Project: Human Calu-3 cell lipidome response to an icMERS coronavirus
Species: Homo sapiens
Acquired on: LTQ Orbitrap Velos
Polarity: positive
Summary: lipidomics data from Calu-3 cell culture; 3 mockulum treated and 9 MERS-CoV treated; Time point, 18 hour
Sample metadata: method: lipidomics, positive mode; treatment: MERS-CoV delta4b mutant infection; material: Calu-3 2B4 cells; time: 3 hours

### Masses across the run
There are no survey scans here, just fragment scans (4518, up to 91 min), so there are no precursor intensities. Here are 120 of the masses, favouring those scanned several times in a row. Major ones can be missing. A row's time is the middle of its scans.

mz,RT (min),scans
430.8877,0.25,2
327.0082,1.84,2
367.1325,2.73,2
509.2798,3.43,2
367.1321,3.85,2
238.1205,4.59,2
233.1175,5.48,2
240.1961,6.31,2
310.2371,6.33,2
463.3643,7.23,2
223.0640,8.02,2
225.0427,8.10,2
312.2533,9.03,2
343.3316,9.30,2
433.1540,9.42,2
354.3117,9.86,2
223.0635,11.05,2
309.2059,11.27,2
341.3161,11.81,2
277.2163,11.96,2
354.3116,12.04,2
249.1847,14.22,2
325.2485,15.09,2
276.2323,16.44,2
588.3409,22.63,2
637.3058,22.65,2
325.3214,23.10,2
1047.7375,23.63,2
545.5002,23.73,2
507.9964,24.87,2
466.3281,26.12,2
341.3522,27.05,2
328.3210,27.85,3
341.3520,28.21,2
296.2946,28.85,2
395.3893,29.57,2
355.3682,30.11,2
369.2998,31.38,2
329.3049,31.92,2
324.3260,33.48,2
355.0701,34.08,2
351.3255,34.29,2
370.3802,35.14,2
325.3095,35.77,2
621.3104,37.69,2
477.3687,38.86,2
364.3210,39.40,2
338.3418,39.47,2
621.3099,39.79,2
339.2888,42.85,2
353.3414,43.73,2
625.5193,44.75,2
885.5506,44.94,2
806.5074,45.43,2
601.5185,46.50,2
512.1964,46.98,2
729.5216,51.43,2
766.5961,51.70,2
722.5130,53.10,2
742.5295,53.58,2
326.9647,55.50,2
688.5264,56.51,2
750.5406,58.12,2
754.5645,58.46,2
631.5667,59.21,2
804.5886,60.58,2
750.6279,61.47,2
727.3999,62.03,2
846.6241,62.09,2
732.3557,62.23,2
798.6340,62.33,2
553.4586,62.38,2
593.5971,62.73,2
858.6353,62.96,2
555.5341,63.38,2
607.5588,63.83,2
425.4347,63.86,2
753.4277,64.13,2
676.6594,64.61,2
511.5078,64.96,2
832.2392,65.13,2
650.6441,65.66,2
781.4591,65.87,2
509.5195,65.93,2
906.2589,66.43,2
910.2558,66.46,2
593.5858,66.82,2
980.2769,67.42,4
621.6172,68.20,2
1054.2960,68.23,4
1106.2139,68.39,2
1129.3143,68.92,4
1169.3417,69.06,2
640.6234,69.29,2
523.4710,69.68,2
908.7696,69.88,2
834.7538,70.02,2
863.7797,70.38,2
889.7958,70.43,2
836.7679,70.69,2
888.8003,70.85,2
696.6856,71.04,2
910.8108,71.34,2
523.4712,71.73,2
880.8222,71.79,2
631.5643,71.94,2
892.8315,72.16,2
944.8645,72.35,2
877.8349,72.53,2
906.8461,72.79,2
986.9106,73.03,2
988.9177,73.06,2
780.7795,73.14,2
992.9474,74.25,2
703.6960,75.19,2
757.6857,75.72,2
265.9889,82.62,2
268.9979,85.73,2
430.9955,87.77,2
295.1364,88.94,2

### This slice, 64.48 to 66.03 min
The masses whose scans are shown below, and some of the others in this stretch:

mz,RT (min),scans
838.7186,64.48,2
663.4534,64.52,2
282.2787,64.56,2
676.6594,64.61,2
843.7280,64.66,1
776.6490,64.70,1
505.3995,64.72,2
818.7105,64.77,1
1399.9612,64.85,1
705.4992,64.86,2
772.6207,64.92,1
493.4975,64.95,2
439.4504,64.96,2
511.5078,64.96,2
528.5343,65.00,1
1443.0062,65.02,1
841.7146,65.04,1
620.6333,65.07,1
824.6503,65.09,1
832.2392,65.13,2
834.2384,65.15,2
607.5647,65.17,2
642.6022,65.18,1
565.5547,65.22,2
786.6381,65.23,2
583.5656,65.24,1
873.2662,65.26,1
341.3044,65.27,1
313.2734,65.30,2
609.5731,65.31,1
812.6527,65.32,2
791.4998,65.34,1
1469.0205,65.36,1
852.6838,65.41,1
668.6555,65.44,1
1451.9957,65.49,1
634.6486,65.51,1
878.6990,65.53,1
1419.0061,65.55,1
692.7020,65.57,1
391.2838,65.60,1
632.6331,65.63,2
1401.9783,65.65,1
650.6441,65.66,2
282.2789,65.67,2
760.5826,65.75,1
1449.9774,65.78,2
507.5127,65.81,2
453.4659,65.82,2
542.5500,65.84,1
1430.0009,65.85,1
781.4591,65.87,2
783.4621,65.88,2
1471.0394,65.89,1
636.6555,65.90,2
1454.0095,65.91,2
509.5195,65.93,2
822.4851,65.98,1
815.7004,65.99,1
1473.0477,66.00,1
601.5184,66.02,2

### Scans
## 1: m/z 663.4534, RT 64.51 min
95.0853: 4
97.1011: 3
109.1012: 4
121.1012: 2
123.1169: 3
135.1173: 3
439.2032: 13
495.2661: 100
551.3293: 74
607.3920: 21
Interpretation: Likely Tris(2,4-di-tert-butylphenyl)phosphate, CC(C)(C)c1ccc(OP(=O)(Oc2ccc(C(C)(C)C)cc2C(C)(C)C)Oc2ccc(C(C)(C)C)cc2C(C)(C)C)c(C(C)(C)C)c1 or a close isomer (C42H63O4P, [M+H]+). Confidence 0.75. Class: Organic phosphoric acids and derivatives.
Chance of each structure for C42H63O4P [M+H]+: Tris(2,4-di-tert-butylphenyl)phosphate, CC(C)(C)c1ccc(OP(=O)(Oc2ccc(C(C)(C)C)cc2C(C)(C)C)Oc2ccc(C(C)(C)C)cc2C(C)(C)C)c(C(C)(C)C)c1: 40% | tris(3,5-ditert-butylphenyl) phosphate, CC(C)(C)c1cc(OP(=O)(Oc2cc(C(C)(C)C)cc(C(C)(C)C)c2)Oc2cc(C(C)(C)C)cc(C(C)(C)C)c2)cc(C(C)(C)C)c1: 4% | something else: 56%
Annotated peaks: m/z 95.0853 C7H11+ | m/z 439.2032 C26H32O4P+ | m/z 495.2661 C30H40O4P+ (C12H24 lost) | m/z 551.3293 C34H48O4P+ (C8H16 lost) | m/z 607.3920 C38H56O4P+ (C4H8 lost)

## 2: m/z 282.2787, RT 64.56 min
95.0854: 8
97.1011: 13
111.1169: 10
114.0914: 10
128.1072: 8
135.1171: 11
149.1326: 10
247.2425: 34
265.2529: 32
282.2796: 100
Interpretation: [M+H]+ of FA 18:1 amide, C18H35NO; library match, given at the level the spectrum supports. Double-bond position and branching are not determined.
Annotated peaks: m/z 95.0854 C7H11+ (C11H25NO lost) | m/z 97.1011 C7H13+ (C11H23NO lost) | m/z 111.1169 C8H15+ (C10H21NO lost) | m/z 114.0914 C6H12NO+ (C12H24 lost) | m/z 128.1072 C7H14NO+ (C11H22 lost) | m/z 135.1171 C10H15+ | m/z 149.1326 C11H17+ | m/z 247.2425 C18H31+ (H2O + NH3 lost) | m/z 265.2529 C18H33O+ (NH3 lost) | m/z 282.2796 C18H36NO+ (precursor)

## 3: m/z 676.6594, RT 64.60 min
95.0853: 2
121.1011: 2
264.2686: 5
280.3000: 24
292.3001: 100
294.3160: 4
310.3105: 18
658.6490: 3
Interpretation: Likely formula C44H85NO3 ([M+H]+, ion C44H86NO3+). Confidence 0.99. Class: Sphingolipids.
Annotated peaks: m/z 264.2686 C18H34N+ | m/z 280.3000 C19H38N+ | m/z 292.3001 C20H38N+ | m/z 294.3160 C20H40N+ | m/z 310.3105 C20H40NO+

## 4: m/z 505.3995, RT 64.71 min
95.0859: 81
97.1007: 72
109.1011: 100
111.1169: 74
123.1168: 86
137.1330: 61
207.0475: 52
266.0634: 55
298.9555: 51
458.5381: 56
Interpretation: Best ion formula, uncertain: C30H53N2O4+. Confidence 0.71.
Annotated peaks: m/z 95.0859 C7H11+ | m/z 97.1007 C7H13+ | m/z 109.1011 C8H13+ | m/z 111.1169 C8H15+ | m/z 123.1168 C9H15+ | m/z 137.1330 C10H17+

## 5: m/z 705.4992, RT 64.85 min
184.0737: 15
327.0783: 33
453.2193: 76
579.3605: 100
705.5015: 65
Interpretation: Best ion formula, uncertain: C45H70O4P+. This scan alone may not settle the call. Confidence 0.71.
Chance of each structure for C45H69O4P [M+H]+: tris(4-nonylphenyl) phosphate, CCCCCCCCCc1ccc(OP(=O)(Oc2ccc(CCCCCCCCC)cc2)Oc2ccc(CCCCCCCCC)cc2)cc1: 5% | tris(2-nonylphenyl) phosphate, CCCCCCCCCc1ccccc1OP(=O)(Oc1ccccc1CCCCCCCCC)Oc1ccccc1CCCCCCCCC: 5% | something else: 90%
Annotated peaks: m/z 327.0783 C18H16O4P+ | m/z 453.2193 C27H34O4P+ | m/z 579.3605 C36H52O4P+ (C9H18 lost) | m/z 705.5015 C45H70O4P+ (precursor)

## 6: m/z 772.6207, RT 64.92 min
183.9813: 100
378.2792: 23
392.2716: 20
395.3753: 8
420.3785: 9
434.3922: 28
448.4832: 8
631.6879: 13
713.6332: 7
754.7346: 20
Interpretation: Best ion formula, uncertain: C44H87NO7P+. Some main peaks are unassigned, so the spectrum may be mixed.

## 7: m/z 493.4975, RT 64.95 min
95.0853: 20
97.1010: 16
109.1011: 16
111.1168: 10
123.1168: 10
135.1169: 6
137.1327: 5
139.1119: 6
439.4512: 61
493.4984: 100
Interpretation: Best ion formula, uncertain: C33H65O2+. This scan alone may not settle the call. Confidence 0.71.
Annotated peaks: m/z 95.0853 C7H11+ | m/z 97.1010 C7H13+ | m/z 109.1011 C8H13+ | m/z 111.1168 C8H15+ | m/z 123.1168 C9H15+ | m/z 135.1169 C10H15+ | m/z 137.1327 C10H17+ | m/z 139.1119 C9H15O+ | m/z 439.4512 C29H59O2+ (C4H6 lost) | m/z 493.4984 C33H65O2+ (precursor)

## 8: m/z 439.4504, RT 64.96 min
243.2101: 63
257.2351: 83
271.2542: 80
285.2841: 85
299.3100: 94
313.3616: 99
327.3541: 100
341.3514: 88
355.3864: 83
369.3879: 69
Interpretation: Best ion formula, uncertain: C29H59O2+. This scan alone may not settle the call. Some main peaks are unassigned, so the spectrum may be mixed.

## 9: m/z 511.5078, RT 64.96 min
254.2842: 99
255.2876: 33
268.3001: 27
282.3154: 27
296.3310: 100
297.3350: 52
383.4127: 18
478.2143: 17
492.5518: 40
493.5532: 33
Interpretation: The ion is C33H67O3+. This scan alone may not settle the call.

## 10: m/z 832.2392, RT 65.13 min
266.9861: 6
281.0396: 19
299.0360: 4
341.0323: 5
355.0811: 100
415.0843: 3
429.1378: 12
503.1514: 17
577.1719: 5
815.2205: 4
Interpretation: Likely siloxane background ion. This scan alone may not settle the call. Confidence 0.93.

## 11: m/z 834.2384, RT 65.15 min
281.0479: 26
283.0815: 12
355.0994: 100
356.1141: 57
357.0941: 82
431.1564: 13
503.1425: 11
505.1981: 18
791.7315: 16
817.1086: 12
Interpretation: Likely siloxane background ion. This scan alone may not settle the call. Confidence 0.93.

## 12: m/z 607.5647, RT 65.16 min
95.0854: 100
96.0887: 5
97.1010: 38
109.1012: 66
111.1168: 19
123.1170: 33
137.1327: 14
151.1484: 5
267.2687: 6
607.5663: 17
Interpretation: The ion is C39H75O4+. Confidence 1.00.
Annotated peaks: m/z 95.0854 C7H11+ | m/z 97.1010 C7H13+ | m/z 109.1012 C8H13+ | m/z 111.1168 C8H15+ | m/z 123.1170 C9H15+ | m/z 137.1327 C10H17+ | m/z 151.1484 C11H19+ | m/z 267.2687 C18H35O+ | m/z 607.5663 C39H75O4+ (precursor)

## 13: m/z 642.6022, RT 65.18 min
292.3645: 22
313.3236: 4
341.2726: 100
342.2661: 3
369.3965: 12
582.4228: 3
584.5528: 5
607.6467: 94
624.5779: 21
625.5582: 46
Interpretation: Best ion formula, uncertain: C39H80NO5+.

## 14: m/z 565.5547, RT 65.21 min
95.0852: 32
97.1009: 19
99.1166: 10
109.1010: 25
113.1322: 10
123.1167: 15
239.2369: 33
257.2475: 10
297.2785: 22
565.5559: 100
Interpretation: Best ion formula, uncertain: C37H73O3+. This ion alone may not settle the call. Confidence 0.50.
Annotated peaks: m/z 95.0852 C7H11+ | m/z 97.1009 C7H13+ | m/z 99.1166 C7H15+ | m/z 109.1010 C8H13+ | m/z 113.1322 C8H17+ | m/z 123.1167 C9H15+ | m/z 239.2369 C16H31O+ | m/z 257.2475 C16H33O2+ | m/z 297.2785 C19H37O2+ | m/z 565.5559 C37H73O3+ (precursor)

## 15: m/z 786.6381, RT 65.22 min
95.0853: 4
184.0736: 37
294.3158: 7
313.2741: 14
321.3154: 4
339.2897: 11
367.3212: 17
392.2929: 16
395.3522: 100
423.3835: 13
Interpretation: A weak lead: PE O-40:2, C45H88NO7P, [M+H]+. Confidence 0.55.
Annotated peaks: m/z 184.0736 C5H15NO4P+ | m/z 294.3158 C20H40N+ | m/z 313.2741 C19H37O3+ | m/z 339.2897 C21H39O3+ | m/z 367.3212 C23H43O3+ | m/z 392.2929 C20H43NO4P+ | m/z 395.3522 C25H47O3+ | m/z 423.3835 C27H51O3+

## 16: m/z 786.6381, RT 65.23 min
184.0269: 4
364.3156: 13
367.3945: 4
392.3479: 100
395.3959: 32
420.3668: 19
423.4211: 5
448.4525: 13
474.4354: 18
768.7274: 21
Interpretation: The ion is C45H89NO7P+. This scan alone may not settle the call.

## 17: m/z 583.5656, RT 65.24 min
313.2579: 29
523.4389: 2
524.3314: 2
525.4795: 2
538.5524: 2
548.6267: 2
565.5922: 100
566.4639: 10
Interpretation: Best ion formula, uncertain: C37H75O4+. This scan alone may not settle the call. Some main peaks are unassigned, so the spectrum may be mixed.

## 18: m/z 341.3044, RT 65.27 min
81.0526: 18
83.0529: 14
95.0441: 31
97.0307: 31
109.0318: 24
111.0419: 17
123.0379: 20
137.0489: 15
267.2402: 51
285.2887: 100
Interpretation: Best ion formula, uncertain: C21H41O3+. This scan alone may not settle the call.

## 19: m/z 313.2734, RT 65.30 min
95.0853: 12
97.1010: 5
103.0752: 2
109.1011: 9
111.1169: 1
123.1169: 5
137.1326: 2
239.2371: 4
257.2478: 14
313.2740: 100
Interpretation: The ion is C19H37O3+. Confidence 1.00. Class: Glycerolipids.
Annotated peaks: m/z 95.0853 C7H11+ | m/z 97.1010 C7H13+ | m/z 103.0752 C5H11O2+ | m/z 109.1011 C8H13+ | m/z 111.1169 C8H15+ | m/z 123.1169 C9H15+ (C10H22O3 lost) | m/z 137.1326 C10H17+ (C9H20O3 lost) | m/z 239.2371 C16H31O+ (C3H6O2 lost) | m/z 257.2478 C16H33O2+ (C3H4O lost) | m/z 313.2740 C19H37O3+ (precursor)

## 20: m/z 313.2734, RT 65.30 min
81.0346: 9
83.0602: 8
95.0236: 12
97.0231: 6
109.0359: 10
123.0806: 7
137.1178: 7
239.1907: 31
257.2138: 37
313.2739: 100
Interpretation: Best ion formula, uncertain: C19H37O3+. This scan alone may not settle the call.

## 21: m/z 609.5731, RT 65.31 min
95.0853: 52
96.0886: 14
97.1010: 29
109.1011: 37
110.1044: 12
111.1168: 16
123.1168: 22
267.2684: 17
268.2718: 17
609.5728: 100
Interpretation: By mass alone: 123.1168 C9H15+, 111.1168 C8H15+, 109.1011 C8H13+, 97.1010 C7H13+, 95.0853 C7H11+.

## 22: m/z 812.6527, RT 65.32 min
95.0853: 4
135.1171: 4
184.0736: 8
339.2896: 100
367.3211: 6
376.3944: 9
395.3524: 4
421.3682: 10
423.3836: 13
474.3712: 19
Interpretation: Likely formula C47H90NO7P ([M+H]+, ion C47H91NO7P+). Confidence 0.99. Class: Glycerophospholipids.
Annotated peaks: m/z 95.0853 C7H11+ | m/z 184.0736 C5H15NO4P+ | m/z 339.2896 C21H39O3+ | m/z 367.3211 C23H43O3+ | m/z 376.3944 C26H50N+ | m/z 395.3524 C25H47O3+ | m/z 421.3682 C27H49O3+ | m/z 423.3836 C27H51O3+ | m/z 474.3712 C26H53NO4P+

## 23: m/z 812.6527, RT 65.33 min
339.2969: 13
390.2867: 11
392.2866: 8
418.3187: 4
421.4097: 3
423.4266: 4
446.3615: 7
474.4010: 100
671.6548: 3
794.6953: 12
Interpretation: Best ion formula, uncertain: C47H91NO7P+.

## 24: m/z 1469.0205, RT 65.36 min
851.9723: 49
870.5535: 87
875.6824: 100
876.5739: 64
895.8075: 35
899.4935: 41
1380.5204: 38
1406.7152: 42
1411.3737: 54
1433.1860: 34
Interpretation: Best ion formula, uncertain: C81H148NO17P2+. Some main peaks are unassigned, so the spectrum may be mixed.

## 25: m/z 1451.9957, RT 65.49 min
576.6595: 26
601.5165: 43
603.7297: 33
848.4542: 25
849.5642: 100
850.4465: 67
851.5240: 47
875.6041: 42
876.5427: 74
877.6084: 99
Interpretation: Best ion formula, uncertain: C81H145O17P2+. Some main peaks are unassigned, so the spectrum may be mixed.

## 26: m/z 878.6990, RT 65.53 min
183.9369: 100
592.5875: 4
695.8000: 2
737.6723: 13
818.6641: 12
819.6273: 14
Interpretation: Best ion formula, uncertain: C52H97NO7P+. This scan alone may not settle the call. Some main peaks are unassigned, so the spectrum may be mixed.

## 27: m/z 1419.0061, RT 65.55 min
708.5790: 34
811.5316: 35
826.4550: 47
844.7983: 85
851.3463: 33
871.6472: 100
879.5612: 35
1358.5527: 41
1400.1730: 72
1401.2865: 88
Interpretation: Best ion formula, uncertain: C77H146NO17P2+. Some main peaks are unassigned, so the spectrum may be mixed.

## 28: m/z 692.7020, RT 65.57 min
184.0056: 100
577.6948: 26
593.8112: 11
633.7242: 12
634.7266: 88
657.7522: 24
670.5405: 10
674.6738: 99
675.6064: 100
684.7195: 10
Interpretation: Likely inorganic or metal-containing ion. Confidence 0.65.

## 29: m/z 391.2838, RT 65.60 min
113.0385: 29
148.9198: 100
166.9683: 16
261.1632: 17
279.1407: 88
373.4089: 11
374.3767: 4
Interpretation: Best ion formula, uncertain: C24H39O4+. This scan alone may not settle the call. Some main peaks are unassigned, so the spectrum may be mixed.

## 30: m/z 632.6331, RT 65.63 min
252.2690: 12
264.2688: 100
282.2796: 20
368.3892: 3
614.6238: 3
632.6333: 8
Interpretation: [M+H-H2O]+ of Cer 18:1;O2/24:0, C42H83NO3 (rule-based lipid annotation). Double-bond positions are not determined.
Annotated peaks: m/z 252.2690 C17H34N+ | m/z 264.2688 C18H34N+ | m/z 282.2796 C18H36NO+ | m/z 632.6333 C42H82NO2+ (precursor)

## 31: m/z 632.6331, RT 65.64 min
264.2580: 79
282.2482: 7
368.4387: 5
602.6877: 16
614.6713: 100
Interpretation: The ion is C42H82NO2+. This scan alone may not settle the call. Some main peaks are unassigned, so the spectrum may be mixed.

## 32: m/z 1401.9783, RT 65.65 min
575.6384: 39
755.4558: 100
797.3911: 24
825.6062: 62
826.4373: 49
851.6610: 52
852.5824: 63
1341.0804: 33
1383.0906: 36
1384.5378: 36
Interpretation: Best ion formula, uncertain: C77H143O17P2+. This ion alone may not settle the call. Some main peaks are unassigned, so the spectrum may be mixed.

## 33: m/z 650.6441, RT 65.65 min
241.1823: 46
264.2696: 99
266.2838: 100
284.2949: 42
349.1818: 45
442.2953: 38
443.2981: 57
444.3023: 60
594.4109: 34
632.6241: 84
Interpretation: Comes out with scan 30, and the two masses fit one molecule, C42H83NO3, as [M+H-H2O]+ there and [M+H]+ here. Likely the lipid Cer 42:1;O2 (C42H83NO3, [M+H]+).

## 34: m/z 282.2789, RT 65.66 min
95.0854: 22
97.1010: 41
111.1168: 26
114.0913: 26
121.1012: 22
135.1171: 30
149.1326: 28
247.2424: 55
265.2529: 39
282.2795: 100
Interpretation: C18H35NO, seen as [M+H]+: FA 18:1 amide.
Annotated peaks: m/z 95.0854 C7H11+ (C11H25NO lost) | m/z 97.1010 C7H13+ (C11H23NO lost) | m/z 111.1168 C8H15+ (C10H21NO lost) | m/z 114.0913 C6H12NO+ (C12H24 lost) | m/z 121.1012 C9H13+ | m/z 135.1171 C10H15+ | m/z 149.1326 C11H17+ | m/z 247.2424 C18H31+ (H2O + NH3 lost) | m/z 265.2529 C18H33O+ (NH3 lost) | m/z 282.2795 C18H36NO+ (precursor)

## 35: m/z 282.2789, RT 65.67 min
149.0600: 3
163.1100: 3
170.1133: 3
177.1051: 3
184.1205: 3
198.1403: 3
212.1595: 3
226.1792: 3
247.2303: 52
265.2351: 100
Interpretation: Best ion formula, uncertain: C18H36NO+. Some main peaks are unassigned, so the spectrum may be mixed.

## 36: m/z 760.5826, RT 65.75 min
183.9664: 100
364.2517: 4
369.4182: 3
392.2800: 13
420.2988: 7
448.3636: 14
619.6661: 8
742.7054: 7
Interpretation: Best ion formula, uncertain: C42H83NO8P+. This scan alone may not settle the call. Some main peaks are unassigned, so the spectrum may be mixed.

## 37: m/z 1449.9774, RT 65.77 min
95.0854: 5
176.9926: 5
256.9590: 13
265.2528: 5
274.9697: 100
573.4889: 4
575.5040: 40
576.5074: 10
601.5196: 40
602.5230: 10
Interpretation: Best ion formula, uncertain: C79H144NaO17P2+. Confidence 0.64.
Annotated peaks: m/z 95.0854 C7H11+ | m/z 176.9926 C3H7NaO5P+ | m/z 256.9590 C3H8NaO8P2+ | m/z 265.2528 C18H33O+ | m/z 274.9697 C3H10NaO9P2+

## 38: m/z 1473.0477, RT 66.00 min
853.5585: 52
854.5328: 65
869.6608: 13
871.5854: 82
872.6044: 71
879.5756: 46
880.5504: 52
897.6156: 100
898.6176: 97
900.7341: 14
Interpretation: Best ion formula, uncertain: C81H152NO17P2+. This scan alone may not settle the call. Some main peaks are unassigned, so the spectrum may be mixed.

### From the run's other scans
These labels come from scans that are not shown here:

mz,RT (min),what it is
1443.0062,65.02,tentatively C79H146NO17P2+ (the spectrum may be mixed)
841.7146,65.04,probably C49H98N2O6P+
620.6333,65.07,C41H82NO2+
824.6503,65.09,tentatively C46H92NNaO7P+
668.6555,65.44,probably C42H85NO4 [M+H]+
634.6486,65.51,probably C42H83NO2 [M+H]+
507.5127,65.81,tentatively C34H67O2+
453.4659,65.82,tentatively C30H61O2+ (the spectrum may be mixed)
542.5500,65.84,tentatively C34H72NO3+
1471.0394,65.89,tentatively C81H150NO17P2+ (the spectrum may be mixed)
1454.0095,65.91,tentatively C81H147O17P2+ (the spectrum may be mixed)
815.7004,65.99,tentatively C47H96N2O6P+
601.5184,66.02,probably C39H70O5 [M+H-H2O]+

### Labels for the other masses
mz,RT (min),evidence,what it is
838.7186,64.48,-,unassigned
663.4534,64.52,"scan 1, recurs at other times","likely Tris(2,4-di-tert-butylphenyl)phosphate or an isomer, C42H63O4P [M+H]+, usually a lab contaminant (perhaps background, or a peak's tail)"
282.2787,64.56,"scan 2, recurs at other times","putatively FA 18:1 amide, C18H35NO [M+H]+, usually a lab contaminant (perhaps background, or a peak's tail)"
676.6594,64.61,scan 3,probably C44H85NO3 [M+H]+
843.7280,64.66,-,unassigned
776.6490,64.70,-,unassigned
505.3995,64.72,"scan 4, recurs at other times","tentatively C30H53N2O4+ (perhaps background, or a peak's tail)"
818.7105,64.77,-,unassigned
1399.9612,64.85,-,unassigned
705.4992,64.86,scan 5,tentatively C45H70O4P+
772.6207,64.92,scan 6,tentatively C44H87NO7P+ (the spectrum may be mixed)
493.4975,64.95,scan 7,tentatively C33H65O2+
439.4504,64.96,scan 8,tentatively C29H59O2+ (the spectrum may be mixed)
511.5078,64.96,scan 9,probably C33H67O3+
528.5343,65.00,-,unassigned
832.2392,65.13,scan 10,probably a siloxane background ion
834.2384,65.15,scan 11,probably a siloxane background ion
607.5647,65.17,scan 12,C39H75O4+
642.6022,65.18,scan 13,tentatively C39H80NO5+
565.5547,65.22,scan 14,tentatively C37H73O3+
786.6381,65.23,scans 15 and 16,"tentatively PE O-40:2, C45H88NO7P [M+H]+"
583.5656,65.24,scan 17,tentatively C37H75O4+ (the spectrum may be mixed)
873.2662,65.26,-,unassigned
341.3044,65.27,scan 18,tentatively C21H41O3+
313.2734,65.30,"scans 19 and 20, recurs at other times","C19H37O3+ (perhaps background, or a peak's tail)"
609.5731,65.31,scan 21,unassigned
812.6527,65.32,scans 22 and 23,probably C47H90NO7P [M+H]+
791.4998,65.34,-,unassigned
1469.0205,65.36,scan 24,tentatively C81H148NO17P2+ (the spectrum may be mixed)
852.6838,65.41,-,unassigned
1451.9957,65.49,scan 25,tentatively C81H145O17P2+ (the spectrum may be mixed)
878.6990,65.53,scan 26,tentatively C52H97NO7P+ (the spectrum may be mixed)
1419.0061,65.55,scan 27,tentatively C77H146NO17P2+ (the spectrum may be mixed)
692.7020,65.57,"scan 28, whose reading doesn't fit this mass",unassigned
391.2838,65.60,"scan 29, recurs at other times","tentatively C24H39O4+ (the spectrum may be mixed) (perhaps background, or a peak's tail)"
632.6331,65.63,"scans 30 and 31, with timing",probably [M+H-H2O]+ of the molecule that gives 650.6441 (likely Cer 42:1;O2)
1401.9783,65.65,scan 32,tentatively C77H143O17P2+ (the spectrum may be mixed)
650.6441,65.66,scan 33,"likely Cer 42:1;O2, C42H83NO3 [M+H]+"
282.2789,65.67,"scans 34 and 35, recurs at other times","putatively FA 18:1 amide, C18H35NO [M+H]+, usually a lab contaminant (perhaps background, or a peak's tail)"
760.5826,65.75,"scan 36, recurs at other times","tentatively C42H83NO8P+ (the spectrum may be mixed) (perhaps background, or a peak's tail)"
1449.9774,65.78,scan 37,tentatively C79H144NaO17P2+
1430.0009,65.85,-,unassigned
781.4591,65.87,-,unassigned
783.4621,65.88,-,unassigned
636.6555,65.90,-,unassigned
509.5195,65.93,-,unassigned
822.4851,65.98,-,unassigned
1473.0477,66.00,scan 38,tentatively C81H152NO17P2+ (the spectrum may be mixed)

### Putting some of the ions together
- At 65.66 min, 2 masses probably come from one molecule, likely Cer 42:1;O2 (C42H83NO3): 650.6441 [M+H]+ and 632.6331 [M+H-H2O]+.